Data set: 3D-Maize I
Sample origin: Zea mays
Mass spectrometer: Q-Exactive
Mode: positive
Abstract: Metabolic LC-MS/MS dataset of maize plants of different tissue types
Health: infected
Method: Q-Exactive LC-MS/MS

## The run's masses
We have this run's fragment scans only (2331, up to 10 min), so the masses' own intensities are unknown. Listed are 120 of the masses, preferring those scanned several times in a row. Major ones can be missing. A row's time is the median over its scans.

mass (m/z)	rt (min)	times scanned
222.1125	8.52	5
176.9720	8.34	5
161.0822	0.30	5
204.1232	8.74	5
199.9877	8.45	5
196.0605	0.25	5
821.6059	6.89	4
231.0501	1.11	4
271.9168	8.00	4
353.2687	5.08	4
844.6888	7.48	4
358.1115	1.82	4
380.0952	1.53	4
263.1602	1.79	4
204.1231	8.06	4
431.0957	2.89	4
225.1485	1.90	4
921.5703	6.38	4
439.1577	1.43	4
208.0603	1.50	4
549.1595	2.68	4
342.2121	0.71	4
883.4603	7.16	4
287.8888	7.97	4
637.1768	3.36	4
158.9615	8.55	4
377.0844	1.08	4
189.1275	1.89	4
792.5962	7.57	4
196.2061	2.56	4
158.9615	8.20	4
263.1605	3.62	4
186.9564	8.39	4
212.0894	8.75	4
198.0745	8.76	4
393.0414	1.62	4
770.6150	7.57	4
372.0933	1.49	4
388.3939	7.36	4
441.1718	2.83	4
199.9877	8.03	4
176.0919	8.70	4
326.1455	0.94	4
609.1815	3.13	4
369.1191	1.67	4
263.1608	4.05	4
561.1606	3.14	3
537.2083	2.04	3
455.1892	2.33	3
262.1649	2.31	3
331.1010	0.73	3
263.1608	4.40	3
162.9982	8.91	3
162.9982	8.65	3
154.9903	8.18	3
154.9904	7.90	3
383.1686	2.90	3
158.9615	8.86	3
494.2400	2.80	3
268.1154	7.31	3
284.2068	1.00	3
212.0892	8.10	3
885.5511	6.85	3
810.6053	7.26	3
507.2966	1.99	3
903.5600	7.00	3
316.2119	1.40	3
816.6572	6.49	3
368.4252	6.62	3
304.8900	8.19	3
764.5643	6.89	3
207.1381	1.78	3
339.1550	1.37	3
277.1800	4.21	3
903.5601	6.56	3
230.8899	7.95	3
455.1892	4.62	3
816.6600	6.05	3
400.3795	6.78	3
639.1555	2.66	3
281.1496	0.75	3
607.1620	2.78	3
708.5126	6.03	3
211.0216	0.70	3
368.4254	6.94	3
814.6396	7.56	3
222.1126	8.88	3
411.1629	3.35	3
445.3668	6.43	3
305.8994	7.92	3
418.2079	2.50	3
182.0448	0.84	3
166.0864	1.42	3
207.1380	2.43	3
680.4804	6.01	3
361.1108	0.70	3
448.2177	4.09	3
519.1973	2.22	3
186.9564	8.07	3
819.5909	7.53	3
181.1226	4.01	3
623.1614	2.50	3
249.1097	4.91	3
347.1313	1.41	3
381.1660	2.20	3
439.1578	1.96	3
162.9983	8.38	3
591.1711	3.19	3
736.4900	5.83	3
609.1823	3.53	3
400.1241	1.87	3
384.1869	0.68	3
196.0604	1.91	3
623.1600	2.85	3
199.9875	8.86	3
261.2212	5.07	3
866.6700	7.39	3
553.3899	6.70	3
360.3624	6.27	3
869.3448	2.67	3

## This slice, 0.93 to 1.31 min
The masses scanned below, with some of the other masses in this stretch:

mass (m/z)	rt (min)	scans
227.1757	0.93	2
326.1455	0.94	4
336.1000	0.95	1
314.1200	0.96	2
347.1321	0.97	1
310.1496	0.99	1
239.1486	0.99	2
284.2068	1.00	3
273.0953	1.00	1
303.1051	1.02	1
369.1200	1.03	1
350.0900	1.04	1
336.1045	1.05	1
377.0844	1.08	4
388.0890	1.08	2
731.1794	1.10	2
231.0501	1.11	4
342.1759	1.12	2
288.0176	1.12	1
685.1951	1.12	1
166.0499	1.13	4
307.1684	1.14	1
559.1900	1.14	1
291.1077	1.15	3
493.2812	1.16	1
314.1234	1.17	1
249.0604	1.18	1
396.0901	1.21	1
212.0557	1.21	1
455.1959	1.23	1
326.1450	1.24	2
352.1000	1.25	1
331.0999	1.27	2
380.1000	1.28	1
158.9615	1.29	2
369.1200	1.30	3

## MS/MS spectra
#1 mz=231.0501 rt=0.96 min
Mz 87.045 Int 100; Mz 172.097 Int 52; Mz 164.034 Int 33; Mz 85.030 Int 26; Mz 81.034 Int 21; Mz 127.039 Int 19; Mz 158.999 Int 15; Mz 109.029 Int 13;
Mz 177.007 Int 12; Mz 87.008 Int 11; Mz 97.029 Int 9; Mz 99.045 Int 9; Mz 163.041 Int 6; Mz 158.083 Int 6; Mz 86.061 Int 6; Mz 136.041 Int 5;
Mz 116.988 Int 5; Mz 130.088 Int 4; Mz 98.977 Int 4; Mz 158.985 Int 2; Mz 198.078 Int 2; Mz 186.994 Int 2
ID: Ion formula probably C9H11O7+. Confidence 0.66.
Possible structures for C9H14O9 [M+H-2H2O]+ (probability):
  0.42 O=C(O)CC(=O)OCC1OC(O)C(O)C(O)C1O
  0.58 something else
Annotated peaks:
  127.039: C6H7O3+
  109.029: C6H5O2+
  99.045: C5H7O2+
  97.029: C5H5O2+
  87.045: C4H7O2+
  87.008: C3H3O3+
  81.034: C5H5O+

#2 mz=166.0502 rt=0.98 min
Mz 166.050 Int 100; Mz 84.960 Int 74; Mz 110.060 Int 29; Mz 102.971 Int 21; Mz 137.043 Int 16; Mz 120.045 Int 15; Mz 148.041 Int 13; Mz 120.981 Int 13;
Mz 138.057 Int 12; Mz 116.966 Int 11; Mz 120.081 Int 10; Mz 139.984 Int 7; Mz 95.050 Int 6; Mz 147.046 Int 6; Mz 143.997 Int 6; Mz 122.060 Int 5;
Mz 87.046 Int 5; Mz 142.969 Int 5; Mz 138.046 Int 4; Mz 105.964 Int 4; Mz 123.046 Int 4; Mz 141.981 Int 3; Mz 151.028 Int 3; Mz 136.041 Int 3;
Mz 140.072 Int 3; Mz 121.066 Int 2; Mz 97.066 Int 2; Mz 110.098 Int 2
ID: The ion is C8H8NO3+. This scan alone may not settle the call.

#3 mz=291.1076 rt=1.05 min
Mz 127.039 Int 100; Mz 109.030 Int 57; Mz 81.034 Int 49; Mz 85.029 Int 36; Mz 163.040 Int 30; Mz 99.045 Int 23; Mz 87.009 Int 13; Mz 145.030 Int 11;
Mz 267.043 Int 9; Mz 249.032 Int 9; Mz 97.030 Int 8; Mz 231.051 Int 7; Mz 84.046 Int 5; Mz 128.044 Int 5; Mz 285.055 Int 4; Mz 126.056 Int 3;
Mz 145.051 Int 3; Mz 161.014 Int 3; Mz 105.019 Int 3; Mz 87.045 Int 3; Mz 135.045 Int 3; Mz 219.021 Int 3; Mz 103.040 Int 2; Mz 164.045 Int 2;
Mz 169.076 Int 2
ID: Ion formula probably C12H19O8+. This spectrum alone may not be enough to confirm it. Confidence 0.58.
Possible structures for C12H20O9 [M+H-H2O]+ (probability):
  0.10 CC(C)OC1OC(COC(=O)CC(=O)O)C(O)C(O)C1O (in silico)
  0.90 something else
Annotated peaks:
  231.051: C9H11O7+ loss of C3H8O
  163.040: C9H7O3+
  127.039: C6H7O3+
  99.045: C5H7O2+
  85.029: C4H5O2+
  81.034: C5H5O+

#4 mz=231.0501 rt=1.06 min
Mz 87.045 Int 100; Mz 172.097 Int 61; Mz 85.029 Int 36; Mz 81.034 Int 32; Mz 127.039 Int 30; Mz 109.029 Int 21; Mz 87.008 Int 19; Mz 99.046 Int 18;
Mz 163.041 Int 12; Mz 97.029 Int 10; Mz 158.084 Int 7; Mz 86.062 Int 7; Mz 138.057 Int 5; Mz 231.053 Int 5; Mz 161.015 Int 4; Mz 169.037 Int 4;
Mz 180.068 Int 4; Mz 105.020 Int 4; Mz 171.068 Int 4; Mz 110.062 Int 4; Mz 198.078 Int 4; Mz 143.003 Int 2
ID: Ion formula probably C9H11O7+. Confidence 0.66.
Possible structures for C9H14O9 [M+H-2H2O]+ (probability):
  0.43 O=C(O)CC(=O)OCC1OC(O)C(O)C(O)C1O
  0.57 something else
Annotated peaks:
  127.039: C6H7O3+
  109.029: C6H5O2+
  97.029: C5H5O2+
  87.045: C4H7O2+
  87.008: C3H3O3+
  85.029: C4H5O2+
  81.034: C5H5O+

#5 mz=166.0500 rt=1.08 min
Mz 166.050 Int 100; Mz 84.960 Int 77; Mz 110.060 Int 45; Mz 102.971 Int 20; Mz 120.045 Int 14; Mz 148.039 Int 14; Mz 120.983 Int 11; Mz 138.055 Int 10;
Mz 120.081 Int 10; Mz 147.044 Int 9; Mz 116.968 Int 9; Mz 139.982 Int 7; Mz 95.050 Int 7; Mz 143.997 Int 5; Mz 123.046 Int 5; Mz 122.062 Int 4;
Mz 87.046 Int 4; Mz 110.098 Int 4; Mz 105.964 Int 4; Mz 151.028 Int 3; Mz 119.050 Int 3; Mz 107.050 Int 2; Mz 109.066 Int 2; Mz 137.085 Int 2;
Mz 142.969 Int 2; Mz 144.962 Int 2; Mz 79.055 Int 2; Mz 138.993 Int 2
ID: Ion formula probably C8H8NO3+.

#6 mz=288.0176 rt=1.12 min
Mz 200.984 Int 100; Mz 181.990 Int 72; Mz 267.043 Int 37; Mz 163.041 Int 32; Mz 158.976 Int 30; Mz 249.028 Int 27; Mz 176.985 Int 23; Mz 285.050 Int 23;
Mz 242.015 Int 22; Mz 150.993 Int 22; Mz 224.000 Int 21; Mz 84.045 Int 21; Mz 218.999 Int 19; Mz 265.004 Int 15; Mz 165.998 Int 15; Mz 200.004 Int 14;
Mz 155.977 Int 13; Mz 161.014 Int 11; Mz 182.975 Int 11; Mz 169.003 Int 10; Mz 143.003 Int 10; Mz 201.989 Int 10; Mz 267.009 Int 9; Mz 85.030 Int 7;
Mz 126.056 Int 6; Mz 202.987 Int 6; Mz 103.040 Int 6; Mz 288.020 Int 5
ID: Losses from the precursor: C5H7NO3 to 158.976, C5H8O4 to 155.977. Fragments with one fitting formula: 84.045 C4H6NO+. Possible markers: 84.045 (glutamate or glutamine fragment).

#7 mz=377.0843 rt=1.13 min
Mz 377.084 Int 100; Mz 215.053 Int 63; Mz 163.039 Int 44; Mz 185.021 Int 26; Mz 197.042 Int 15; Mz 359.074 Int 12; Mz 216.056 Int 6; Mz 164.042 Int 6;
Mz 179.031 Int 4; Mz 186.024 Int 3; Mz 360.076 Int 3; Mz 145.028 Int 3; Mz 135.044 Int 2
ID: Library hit: Chlorogenic Acid; C16H18O9; [M+Na]+; OC1(C(=O)O)CC(O)C(O)C(OC(=O)C=Cc2ccc(O)c(O)c2)C1. The spectrum does not separate it from Cryptochlorogenic acid (O=C(C=Cc1ccc(O)c(O)c1)OC1C(O)CC(O)(C(=O)O)CC1O). (Organic oxygen compounds / Organooxygen compounds).
Annotated peaks:
  377.084: C16H18NaO9+ precursor
  359.074: C16H16NaO8+ loss of H2O
  215.053: C7H12NaO6+
  197.042: C7H10NaO5+
  185.021: C9H6NaO3+
  179.031: C7H8NaO4+
  163.039: C9H7O3+

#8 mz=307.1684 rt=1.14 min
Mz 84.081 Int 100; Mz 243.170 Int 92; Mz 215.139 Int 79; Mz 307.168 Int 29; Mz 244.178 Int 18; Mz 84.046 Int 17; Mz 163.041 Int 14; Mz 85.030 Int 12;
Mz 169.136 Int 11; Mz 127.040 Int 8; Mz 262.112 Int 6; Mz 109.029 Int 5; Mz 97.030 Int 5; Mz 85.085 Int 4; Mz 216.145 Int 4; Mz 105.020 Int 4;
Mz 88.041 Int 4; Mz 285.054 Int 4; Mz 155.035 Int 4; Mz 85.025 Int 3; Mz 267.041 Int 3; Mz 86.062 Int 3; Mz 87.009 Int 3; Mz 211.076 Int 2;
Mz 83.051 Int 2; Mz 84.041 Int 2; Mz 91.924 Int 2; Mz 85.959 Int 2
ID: Ranked ion formulas (unconfirmed): C13H27N2O4S+, score 0.16. Fragments with one fitting formula: 109.029 C6H5O2+, 84.081 C5H10N+. Possible markers: 84.081 (lysine or pipecolate immonium).

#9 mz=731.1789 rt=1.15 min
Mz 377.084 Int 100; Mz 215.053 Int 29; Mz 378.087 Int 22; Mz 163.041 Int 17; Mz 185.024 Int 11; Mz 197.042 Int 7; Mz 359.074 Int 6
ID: Elutes with scan 7, and together they fit one molecule, C16H18O9, as [M+Na]+ there and [2M+Na]+ here. So this ion is probably C32H36NaO18+.
Annotated peaks:
  377.084: C16H18NaO9+
  359.074: C16H16NaO8+
  215.053: C7H12NaO6+
  197.042: C7H10NaO5+

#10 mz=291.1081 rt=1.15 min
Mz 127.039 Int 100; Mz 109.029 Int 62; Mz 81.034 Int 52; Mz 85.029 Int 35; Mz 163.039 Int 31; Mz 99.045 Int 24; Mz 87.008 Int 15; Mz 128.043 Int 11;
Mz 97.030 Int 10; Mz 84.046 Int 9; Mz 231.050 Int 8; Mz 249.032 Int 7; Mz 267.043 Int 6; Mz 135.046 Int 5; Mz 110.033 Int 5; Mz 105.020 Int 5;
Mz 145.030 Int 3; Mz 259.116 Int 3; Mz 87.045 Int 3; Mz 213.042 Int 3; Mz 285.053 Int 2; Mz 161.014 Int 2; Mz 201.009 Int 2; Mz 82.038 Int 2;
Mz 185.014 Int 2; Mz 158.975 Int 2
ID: The ion is C12H19O8+. Confidence 1.00. Likely class: Organooxygen compounds.
Possible structures for C12H20O9 [M+H-H2O]+ (probability):
  0.18 CC(C)OC1OC(COC(=O)CC(=O)O)C(O)C(O)C1O (in silico)
  0.82 something else
Annotated peaks:
  231.050: C9H11O7+ loss of C3H8O
  163.039: C9H7O3+
  127.039: C6H7O3+
  109.029: C6H5O2+
  99.045: C5H7O2+
  87.008: C3H3O3+
  85.029: C4H5O2+
  81.034: C5H5O+

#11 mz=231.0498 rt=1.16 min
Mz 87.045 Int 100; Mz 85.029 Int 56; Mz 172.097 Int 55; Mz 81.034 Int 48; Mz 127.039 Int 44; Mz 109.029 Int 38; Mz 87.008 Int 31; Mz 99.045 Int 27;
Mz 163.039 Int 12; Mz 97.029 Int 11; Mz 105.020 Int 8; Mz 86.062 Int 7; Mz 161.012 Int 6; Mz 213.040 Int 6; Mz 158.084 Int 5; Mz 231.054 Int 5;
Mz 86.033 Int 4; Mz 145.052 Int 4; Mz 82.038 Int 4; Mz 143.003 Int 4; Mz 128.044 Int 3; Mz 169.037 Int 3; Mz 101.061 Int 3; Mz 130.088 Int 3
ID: Ion formula probably C9H11O7+. Confidence 0.66.
Possible structures for C9H14O9 [M+H-2H2O]+ (probability):
  0.43 O=C(O)CC(=O)OCC1OC(O)C(O)C(O)C1O
  0.57 something else
Annotated peaks:
  213.040: C9H9O6+ loss of H2O
  127.039: C6H7O3+
  109.029: C6H5O2+
  99.045: C5H7O2+
  97.029: C5H5O2+
  87.045: C4H7O2+
  87.008: C3H3O3+
  85.029: C4H5O2+
  81.034: C5H5O+

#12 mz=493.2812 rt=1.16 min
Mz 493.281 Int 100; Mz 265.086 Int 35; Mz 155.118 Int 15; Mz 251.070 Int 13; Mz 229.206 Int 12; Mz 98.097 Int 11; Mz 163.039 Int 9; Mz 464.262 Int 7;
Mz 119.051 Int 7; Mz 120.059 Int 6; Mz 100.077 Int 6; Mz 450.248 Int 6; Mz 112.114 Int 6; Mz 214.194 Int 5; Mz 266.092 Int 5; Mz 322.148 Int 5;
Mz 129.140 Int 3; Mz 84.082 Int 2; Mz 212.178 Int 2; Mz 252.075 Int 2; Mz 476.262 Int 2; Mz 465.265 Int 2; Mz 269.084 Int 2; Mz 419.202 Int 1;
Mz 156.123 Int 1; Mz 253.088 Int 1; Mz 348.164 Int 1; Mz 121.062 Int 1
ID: [M+H]+ of C28H36N4O4; a weak lead is O=C1C2c3cc(ccc3OC2c2ccc(O)cc2)C2CC(O)=NCCCN1CCCCNCCCN2 or something close to it. This scan alone may not settle the call. Confidence 0.50.
Possible structures for C28H36N4O4 [M+H]+ (probability):
  0.30 O=C1C2c3cc(ccc3OC2c2ccc(O)cc2)C2CC(O)=NCCCN1CCCCNCCCN2
  0.07 O=C1CC2NCCCCNCCCN(CCCN1)C(=O)C1c3cc2ccc3OC1c1ccc(O)cc1
  0.06 O=C1CC2NCCCNCCCCN(CCCN1)C(=O)C=Cc1ccc(O)c(c1)Oc1ccc2cc1
  0.05 O=C1CC2NCCCNCCCCN(CCCN1)C(=O)C1c3c(cccc32)OC1c1ccc(O)cc1
  0.52 something else
Annotated peaks:
  493.281: C28H37N4O4+ precursor
  269.084: C17H9N4+
  266.092: C15H12N3O2+
  265.086: C17H13O3+
  251.070: C16H11O3+
  163.039: C9H7O3+
  155.118: C8H15N2O+
  98.097: C6H12N+
  84.082: C5H10N+

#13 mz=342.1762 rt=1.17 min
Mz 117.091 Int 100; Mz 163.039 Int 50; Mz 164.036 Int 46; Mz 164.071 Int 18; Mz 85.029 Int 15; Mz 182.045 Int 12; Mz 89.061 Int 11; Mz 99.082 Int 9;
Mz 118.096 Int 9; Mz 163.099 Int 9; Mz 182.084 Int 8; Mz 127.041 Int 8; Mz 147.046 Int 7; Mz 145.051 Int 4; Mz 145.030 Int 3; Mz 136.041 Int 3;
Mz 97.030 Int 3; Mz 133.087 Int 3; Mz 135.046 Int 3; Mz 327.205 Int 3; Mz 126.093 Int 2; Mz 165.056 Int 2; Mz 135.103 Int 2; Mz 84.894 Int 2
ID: Ion C13H28NO9+, likely [M+NH4]+ of C13H24O9; structure open. Confidence 0.89. Likely class: Fatty Acyls. This scan alone may not settle the call.
Annotated peaks:
  182.045: C8H8NO4+
  164.071: C9H10NO2+
  163.039: C9H7O3+
  117.091: C6H13O2+
  85.029: C4H5O2+

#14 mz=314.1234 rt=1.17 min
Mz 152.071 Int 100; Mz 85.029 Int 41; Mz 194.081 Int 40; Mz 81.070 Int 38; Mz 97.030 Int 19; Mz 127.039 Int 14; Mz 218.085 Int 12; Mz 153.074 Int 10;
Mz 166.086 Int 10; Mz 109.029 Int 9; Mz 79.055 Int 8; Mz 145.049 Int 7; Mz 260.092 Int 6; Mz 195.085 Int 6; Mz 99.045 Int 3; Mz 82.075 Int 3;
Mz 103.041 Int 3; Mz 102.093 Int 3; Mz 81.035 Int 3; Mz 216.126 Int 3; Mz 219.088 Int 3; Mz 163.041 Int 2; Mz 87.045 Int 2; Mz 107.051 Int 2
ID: Ion C14H20NO7+, likely [M+H]+ of C14H19NO7; structure open. Confidence 0.91.
Possible structures for C14H19NO7 [M+H]+ (probability):
  0.20 O=C1C2CC=CCC2C(=O)N1C1OC(CO)C(O)C(O)C1O (in silico)
  0.80 something else
Annotated peaks:
  260.092: C14H14NO4+ loss of 3 H2O
  194.081: C10H12NO3+
  166.086: C9H12NO2+
  152.071: C8H10NO2+
  145.049: C6H9O4+
  127.039: C6H7O3+
  109.029: C6H5O2+
  85.029: C4H5O2+
  81.070: C6H9+
  79.055: C6H7+

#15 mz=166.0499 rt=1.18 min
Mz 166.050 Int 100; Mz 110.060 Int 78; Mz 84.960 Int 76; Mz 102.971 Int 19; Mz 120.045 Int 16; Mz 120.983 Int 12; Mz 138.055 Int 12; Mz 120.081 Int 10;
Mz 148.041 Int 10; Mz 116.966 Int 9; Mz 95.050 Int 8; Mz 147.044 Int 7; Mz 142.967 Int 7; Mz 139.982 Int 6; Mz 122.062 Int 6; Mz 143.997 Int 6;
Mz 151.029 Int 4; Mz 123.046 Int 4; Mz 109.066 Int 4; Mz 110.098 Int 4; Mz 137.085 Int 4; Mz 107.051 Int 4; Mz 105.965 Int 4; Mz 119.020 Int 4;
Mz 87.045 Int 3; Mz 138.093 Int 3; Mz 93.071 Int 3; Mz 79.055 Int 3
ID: Ion formula probably C8H8NO3+. May be an in-source fragment.

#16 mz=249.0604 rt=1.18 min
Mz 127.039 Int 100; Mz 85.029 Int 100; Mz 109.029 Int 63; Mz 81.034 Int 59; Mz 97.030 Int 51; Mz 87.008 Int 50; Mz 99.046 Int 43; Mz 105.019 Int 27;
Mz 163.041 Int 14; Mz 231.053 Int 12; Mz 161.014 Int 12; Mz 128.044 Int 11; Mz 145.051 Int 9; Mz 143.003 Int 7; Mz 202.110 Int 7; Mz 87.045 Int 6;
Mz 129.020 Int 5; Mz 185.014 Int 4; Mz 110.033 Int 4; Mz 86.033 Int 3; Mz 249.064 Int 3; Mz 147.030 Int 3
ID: The ion is C9H13O8+. Confidence 0.97.
Possible structures (probability):
  0.21 O=C(O)CC(=O)OCC1OC(O)C(O)C(O)C1O as [M+H-H2O]+
  0.03 O=C1CC(=O)OC2C(O)C(O)OC(CO1)C2O as [M+H]+
  0.76 something else
Annotated peaks:
  249.064: C9H13O8+ precursor
  145.051: C6H9O4+
  127.039: C6H7O3+
  109.029: C6H5O2+
  105.019: C3H5O4+
  87.008: C3H3O3+
  85.029: C4H5O2+
  81.034: C5H5O+

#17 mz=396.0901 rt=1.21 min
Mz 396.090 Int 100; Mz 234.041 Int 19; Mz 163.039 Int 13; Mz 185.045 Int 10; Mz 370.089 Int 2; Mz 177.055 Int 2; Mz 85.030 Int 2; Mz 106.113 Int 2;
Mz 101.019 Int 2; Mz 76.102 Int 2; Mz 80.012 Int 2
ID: [M+Na]+ of C15H19NO10; a weak lead is DIMBOA + O-Hex, COc1ccc2c(c1)OC(OC1OC(CO)C(O)C(O)C1O)C(=O)N2O or something close to it. This scan alone may not settle the call. Confidence 0.63.
Annotated peaks:
  396.090: C15H19NNaO10+ precursor
  370.089: C14H19NaO10+•
  234.041: C11H8NO5+
  185.045: C8H9O5+
  177.055: C10H9O3+
  163.039: C9H7O3+

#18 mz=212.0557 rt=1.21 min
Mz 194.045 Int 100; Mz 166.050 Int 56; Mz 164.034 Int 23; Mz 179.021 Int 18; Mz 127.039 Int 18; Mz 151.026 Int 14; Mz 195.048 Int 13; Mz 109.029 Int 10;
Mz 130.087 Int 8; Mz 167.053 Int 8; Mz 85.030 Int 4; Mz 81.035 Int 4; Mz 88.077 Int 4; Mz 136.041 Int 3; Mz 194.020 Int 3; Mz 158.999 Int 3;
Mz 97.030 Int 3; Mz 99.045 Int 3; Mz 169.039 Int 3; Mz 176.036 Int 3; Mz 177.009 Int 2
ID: [M+H]+ of C9H9NO5, probably DIMBOA, COc1ccc2c(c1)OC(O)C(=O)N2O. Confidence 0.78. Likely class: Benzoxazines.
Possible structures for C9H9NO5 [M+H]+ (probability):
  0.78 DIMBOA, COc1ccc2c(c1)OC(O)C(=O)N2O
  0.22 something else
Annotated peaks:
  194.045: C9H8NO4+ loss of H2O
  179.021: C8H5NO4+•
  166.050: C8H8NO3+ loss of CH2O2
  164.034: C8H6NO3+ loss of CH4O2
  151.026: C7H5NO3+•
  127.039: C6H7O3+ loss of C3H3NO2
  109.029: C6H5O2+

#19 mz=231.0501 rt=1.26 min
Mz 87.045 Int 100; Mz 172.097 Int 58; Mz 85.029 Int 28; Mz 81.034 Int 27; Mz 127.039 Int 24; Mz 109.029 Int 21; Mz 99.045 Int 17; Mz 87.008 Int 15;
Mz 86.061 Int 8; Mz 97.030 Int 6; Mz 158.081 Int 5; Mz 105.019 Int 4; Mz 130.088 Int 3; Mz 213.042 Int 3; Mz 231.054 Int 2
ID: Ion formula probably C9H11O7+. May be an in-source fragment. Confidence 0.66.
Annotated peaks:
  127.039: C6H7O3+
  109.029: C6H5O2+
  105.019: C3H5O4+
  99.045: C5H7O2+
  87.045: C4H7O2+
  87.008: C3H3O3+
  85.029: C4H5O2+
  81.034: C5H5O+

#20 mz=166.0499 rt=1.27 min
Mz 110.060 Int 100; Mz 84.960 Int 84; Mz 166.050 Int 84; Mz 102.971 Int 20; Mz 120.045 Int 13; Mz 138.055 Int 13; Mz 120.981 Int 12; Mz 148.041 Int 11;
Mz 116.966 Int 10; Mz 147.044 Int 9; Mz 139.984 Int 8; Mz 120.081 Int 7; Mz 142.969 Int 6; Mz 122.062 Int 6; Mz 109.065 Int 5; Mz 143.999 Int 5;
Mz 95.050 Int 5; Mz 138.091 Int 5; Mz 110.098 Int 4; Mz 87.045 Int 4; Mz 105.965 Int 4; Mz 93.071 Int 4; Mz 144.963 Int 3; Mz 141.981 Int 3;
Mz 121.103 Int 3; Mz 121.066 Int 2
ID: Ion formula probably C8H8NO3+. May be an in-source fragment.

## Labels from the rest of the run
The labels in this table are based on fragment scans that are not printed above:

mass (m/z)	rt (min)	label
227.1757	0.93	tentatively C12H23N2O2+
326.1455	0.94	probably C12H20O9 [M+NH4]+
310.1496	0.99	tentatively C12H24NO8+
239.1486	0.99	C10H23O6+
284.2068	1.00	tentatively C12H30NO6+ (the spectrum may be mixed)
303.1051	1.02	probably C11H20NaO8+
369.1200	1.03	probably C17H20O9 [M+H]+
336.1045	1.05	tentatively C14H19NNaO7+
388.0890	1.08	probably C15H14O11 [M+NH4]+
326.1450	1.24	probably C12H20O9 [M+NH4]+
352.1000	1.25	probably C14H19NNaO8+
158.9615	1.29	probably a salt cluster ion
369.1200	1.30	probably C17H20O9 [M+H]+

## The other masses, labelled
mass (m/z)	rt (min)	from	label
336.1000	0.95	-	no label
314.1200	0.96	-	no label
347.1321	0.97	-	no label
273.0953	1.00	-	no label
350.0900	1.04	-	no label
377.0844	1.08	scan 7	putatively Chlorogenic Acid or an isomer, C16H18O9 [M+Na]+
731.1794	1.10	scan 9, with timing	probably [2M+Na]+ of the molecule that gives 377.0844 (putatively Chlorogenic Acid or an isomer)
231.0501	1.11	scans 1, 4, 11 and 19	tentatively C9H11O7+
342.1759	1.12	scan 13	probably C13H24O9 [M+NH4]+
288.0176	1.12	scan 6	no label
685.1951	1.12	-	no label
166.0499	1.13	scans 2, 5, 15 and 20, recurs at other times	probably C8H8NO3+ (perhaps background, or a peak's tail)
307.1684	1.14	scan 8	no label
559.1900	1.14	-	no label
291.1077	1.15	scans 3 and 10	tentatively C12H19O8+
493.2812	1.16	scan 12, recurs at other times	tentatively O=C1C2c3cc(ccc3OC2c2ccc(O)cc2)C2CC(O)=NCCCN1CCCCNCCCN2 or an isomer, C28H36N4O4 [M+H]+ (perhaps background, or a peak's tail)
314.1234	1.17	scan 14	probably C14H19NO7 [M+H]+
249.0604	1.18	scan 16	C9H13O8+
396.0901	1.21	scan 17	tentatively DIMBOA + O-Hex or an isomer, C15H19NO10 [M+Na]+
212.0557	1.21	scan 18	likely DIMBOA, C9H9NO5 [M+H]+
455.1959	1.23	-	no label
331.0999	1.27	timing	probably [M+Na]+ of the molecule that gives 326.1450 (C12H20O9)
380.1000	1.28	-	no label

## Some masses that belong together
- At 1.08 min, 2 masses probably come from one molecule, putatively Chlorogenic Acid or an isomer (C16H18O9): 377.0844 [M+Na]+ and 731.1794 [2M+Na]+.
- At 1.24 min, 2 masses probably come from one molecule, C12H20O9: 326.1450 [M+NH4]+ and 331.0999 [M+Na]+.